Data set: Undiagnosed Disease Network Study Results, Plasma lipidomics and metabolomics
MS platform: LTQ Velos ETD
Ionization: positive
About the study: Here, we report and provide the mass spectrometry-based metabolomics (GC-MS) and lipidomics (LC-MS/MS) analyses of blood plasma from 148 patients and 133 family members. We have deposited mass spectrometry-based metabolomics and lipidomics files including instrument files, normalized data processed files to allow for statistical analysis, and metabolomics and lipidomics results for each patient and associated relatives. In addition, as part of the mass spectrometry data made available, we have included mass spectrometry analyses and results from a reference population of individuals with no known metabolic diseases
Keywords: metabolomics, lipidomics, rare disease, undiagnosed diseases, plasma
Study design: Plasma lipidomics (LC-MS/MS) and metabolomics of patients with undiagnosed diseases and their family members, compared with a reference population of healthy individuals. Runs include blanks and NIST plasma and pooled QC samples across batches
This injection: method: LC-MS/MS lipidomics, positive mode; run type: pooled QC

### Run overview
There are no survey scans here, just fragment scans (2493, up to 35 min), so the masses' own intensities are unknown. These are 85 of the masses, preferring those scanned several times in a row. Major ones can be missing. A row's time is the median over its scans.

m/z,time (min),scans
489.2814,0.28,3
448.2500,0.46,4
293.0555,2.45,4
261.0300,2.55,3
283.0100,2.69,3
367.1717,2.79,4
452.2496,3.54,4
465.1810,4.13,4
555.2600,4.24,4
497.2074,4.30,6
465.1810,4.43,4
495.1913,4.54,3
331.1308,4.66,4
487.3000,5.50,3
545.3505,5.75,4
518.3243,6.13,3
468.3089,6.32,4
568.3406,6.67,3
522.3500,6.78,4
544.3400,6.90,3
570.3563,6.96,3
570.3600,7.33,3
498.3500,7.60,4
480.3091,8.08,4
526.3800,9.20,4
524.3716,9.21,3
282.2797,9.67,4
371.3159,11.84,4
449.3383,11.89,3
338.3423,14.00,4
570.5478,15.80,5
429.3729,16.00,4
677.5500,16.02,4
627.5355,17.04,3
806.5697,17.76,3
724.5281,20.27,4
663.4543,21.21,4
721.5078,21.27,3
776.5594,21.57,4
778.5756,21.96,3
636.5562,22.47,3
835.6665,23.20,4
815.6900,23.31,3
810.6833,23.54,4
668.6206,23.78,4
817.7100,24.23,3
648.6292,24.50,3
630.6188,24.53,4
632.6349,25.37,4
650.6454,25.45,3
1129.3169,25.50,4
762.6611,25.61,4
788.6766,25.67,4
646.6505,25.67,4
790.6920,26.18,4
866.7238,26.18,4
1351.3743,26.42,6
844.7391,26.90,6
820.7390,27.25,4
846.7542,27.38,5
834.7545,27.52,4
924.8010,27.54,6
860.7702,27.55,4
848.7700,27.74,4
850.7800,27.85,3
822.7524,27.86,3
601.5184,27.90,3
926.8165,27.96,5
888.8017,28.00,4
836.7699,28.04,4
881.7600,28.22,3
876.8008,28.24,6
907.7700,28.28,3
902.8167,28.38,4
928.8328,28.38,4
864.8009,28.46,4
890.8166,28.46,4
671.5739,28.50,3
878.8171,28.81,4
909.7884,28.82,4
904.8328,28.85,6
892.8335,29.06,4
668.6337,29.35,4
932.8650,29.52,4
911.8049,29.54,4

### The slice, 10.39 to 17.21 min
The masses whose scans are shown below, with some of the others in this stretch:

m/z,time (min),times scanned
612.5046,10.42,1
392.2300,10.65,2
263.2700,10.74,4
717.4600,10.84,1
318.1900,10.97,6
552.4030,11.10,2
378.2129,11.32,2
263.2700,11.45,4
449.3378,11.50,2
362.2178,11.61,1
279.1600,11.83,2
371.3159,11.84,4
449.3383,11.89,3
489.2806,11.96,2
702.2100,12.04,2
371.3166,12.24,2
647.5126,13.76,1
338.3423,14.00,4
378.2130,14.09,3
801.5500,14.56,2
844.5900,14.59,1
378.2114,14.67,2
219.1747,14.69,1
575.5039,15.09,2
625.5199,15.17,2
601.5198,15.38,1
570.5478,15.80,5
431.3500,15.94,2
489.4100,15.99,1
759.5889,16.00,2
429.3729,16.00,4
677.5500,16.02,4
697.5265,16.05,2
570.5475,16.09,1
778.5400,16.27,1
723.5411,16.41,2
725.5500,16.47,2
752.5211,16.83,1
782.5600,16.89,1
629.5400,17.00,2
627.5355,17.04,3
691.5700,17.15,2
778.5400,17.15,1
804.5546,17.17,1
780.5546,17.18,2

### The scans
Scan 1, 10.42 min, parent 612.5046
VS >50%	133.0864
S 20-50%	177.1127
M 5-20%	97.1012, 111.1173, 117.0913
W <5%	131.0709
Likely formula C32H66O9 ([M+NH4]+, ion C32H70NO9+). (p = 0.96). Class: Organooxygen compounds.
Possible structures for C32H66O9 [M+NH4]+ (probability):
CCCCCCCCCCCCCCCCOCCOCCOCCOCCOCCOCCOCCOCCO 50%
something else 50%
Annotated peaks:
97.1012 C7H13+
111.1173 C8H15+
117.0913 C6H13O2+

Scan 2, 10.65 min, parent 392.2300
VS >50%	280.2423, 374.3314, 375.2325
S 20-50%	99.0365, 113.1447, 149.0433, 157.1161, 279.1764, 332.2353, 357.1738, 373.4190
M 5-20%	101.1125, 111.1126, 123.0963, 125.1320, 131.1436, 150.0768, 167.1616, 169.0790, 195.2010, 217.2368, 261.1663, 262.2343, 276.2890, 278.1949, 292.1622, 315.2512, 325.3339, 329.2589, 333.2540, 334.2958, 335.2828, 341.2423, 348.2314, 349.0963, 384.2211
Low-mass fragments fit 131.1436 C8H19O+, 125.1320 C9H17+.

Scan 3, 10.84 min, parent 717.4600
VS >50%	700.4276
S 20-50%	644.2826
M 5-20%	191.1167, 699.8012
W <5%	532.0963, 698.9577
Tentative composition C42H61N4O6+. This scan alone may not settle the call.

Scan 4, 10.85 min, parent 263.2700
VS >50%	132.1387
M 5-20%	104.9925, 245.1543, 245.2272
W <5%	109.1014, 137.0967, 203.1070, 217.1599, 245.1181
Tentative composition C14H35N2O2+. (p = 0.74).
Annotated peaks:
132.1387 C7H18NO+

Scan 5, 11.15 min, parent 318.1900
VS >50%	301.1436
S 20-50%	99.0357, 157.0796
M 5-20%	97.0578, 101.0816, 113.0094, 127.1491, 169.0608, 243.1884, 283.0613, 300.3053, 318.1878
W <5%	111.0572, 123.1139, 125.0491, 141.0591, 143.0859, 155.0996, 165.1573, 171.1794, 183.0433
Composition C15H28NO6+; not identified further. This scan alone may not settle the call. Some main peaks are unassigned, so the spectrum may be mixed.

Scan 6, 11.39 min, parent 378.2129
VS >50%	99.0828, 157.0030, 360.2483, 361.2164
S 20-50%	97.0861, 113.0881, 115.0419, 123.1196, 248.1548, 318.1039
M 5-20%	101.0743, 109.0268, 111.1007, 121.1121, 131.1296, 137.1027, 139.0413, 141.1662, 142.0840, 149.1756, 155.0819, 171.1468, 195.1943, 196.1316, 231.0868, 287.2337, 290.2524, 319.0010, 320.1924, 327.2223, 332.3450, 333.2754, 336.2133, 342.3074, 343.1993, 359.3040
Low-mass fragments fit 155.0819 C7H11N2O2+, 131.1296 C5H15N4+.

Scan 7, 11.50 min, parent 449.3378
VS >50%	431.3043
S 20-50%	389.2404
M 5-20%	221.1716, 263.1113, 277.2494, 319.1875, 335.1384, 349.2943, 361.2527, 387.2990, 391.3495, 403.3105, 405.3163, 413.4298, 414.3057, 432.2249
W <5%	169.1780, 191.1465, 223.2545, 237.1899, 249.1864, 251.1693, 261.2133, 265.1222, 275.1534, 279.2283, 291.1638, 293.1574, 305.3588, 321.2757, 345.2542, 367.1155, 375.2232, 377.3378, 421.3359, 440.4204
Tentative composition C26H45N2O4+.

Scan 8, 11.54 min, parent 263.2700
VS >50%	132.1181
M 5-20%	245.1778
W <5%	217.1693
Tentative composition C14H35N2O2+. This scan alone may not settle the call. Some main peaks are unassigned, so the spectrum may be mixed.

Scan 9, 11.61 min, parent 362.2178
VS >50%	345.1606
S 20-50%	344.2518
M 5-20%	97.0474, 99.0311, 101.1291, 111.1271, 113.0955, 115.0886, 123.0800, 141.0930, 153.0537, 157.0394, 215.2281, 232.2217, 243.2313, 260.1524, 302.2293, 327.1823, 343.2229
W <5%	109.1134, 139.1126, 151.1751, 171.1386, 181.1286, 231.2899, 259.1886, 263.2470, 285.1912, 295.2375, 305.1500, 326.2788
Composition C17H32NO7+; not identified further. This scan alone may not settle the call.

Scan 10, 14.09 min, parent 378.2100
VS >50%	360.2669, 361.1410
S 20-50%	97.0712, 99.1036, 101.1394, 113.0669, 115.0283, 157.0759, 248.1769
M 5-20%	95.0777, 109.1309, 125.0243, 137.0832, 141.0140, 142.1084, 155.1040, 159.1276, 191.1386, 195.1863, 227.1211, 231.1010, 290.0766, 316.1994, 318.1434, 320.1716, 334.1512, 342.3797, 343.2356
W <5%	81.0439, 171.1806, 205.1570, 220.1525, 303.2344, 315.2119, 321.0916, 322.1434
Low-mass fragments fit 157.0759 C10H9N2+, 142.1084 C5H12N5+, 125.0243 C6H5O3+.

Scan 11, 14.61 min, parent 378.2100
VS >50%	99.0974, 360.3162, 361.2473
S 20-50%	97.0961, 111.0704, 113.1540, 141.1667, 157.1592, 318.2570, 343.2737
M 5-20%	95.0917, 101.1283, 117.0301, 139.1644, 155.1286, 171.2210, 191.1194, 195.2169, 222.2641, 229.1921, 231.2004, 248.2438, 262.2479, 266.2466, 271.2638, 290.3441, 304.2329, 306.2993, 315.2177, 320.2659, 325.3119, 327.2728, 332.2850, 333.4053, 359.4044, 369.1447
Low-mass fragments fit 157.1592 C10H21O+, 155.1286 C7H15N4+.

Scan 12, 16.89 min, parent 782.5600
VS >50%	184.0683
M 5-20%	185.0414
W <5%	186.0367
Tentative composition C44H79NO8P+. The selected precursor is its M+2 isotope peak.

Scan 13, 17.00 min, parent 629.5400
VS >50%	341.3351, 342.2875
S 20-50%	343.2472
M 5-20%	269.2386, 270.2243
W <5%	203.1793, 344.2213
Tentative composition C41H71O4+. The selected precursor is its M+2 isotope peak.

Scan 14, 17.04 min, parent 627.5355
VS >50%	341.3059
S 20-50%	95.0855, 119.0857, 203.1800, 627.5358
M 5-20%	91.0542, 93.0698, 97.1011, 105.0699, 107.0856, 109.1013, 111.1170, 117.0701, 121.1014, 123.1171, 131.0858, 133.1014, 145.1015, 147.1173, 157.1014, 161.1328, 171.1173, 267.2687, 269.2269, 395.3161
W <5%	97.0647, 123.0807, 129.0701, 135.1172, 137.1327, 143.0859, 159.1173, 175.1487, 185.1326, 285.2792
Tentative composition C41H71O4+.
Annotated peaks:
91.0542 C7H7+
93.0698 C7H9+
95.0855 C7H11+
97.1011 C7H13+
105.0699 C8H9+
107.0856 C8H11+
109.1013 C8H13+
111.1170 C8H15+
117.0701 C9H9+
119.0857 C9H11+
121.1014 C9H13+
123.1171 C9H15+
131.0858 C10H11+
133.1014 C10H13+
135.1172 C10H15+
137.1327 C10H17+
145.1015 C11H13+
147.1173 C11H15+
157.1014 C12H13+
161.1328 C12H17+
171.1173 C13H15+
203.1800 C15H23+
267.2687 C18H35O+
269.2269 C20H29+
341.3059 C21H41O3+
395.3161 C24H43O4+
627.5358 C41H71O4+ (precursor)

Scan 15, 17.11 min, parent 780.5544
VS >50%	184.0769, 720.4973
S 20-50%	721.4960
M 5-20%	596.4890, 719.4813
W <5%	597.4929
Likely formula C44H78NO8P ([M+H]+, ion C44H79NO8P+). (p = 0.82). Class: Glycerophospholipids.
Annotated peaks:
184.0769 C12H10NO+
720.4973 C41H71NO7P+ (loss of C3H8O)

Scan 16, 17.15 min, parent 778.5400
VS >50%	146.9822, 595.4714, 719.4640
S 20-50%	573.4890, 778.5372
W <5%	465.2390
Tentative composition C42H78NNaO8P+. (p = 0.51).
Annotated peaks:
146.9822 C2H5NaO4P+
719.4640 C39H69NaO8P+ (loss of C3H9N)
778.5372 C42H78NNaO8P+ (precursor)

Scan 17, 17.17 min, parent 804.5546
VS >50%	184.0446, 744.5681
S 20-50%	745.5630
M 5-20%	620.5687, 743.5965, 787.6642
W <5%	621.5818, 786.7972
Tentative composition C44H80NNaO8P+. This scan alone may not settle the call.

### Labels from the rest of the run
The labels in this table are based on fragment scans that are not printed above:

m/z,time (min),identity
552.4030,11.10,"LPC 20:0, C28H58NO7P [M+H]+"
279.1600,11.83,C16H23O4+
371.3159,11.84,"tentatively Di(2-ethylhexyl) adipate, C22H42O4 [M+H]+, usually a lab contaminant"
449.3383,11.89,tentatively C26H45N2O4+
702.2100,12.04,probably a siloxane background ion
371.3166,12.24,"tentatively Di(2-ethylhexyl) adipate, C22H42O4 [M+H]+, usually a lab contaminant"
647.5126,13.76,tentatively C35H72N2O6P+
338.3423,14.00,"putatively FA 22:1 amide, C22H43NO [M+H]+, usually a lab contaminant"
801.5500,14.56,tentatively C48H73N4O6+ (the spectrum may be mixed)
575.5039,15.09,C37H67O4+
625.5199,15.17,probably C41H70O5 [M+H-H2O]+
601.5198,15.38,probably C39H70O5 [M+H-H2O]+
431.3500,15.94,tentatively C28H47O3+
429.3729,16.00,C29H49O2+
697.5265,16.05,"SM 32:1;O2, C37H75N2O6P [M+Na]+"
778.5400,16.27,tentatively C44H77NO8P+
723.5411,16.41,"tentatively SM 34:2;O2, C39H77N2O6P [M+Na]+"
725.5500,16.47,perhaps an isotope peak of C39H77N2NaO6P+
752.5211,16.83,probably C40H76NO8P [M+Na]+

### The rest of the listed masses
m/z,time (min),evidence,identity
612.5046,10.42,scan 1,probably C32H66O9 [M+NH4]+
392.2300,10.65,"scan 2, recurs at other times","unknown (perhaps background, or a peak's tail)"
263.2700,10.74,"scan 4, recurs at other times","tentatively C14H35N2O2+ (perhaps background, or a peak's tail)"
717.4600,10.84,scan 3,tentatively C42H61N4O6+
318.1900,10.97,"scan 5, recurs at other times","probably C15H28NO6+ (the spectrum may be mixed) (perhaps background, or a peak's tail)"
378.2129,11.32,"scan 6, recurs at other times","unknown (perhaps background, or a peak's tail)"
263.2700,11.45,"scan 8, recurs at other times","tentatively C14H35N2O2+ (the spectrum may be mixed) (perhaps background, or a peak's tail)"
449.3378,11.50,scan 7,tentatively C26H45N2O4+
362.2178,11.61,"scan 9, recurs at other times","probably C17H32NO7+ (perhaps background, or a peak's tail)"
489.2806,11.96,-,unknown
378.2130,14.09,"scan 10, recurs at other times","unknown (perhaps background, or a peak's tail)"
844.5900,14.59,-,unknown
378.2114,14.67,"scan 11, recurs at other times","unknown (perhaps background, or a peak's tail)"
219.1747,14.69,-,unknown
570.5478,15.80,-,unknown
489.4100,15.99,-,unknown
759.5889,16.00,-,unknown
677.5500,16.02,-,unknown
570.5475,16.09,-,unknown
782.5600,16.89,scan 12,perhaps an isotope peak of C44H79NO8P+
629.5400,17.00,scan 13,perhaps an isotope peak of C41H71O4+
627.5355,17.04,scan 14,tentatively C41H71O4+
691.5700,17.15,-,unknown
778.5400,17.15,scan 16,tentatively C42H78NNaO8P+
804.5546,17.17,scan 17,tentatively C44H80NNaO8P+
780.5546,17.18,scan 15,probably C44H78NO8P [M+H]+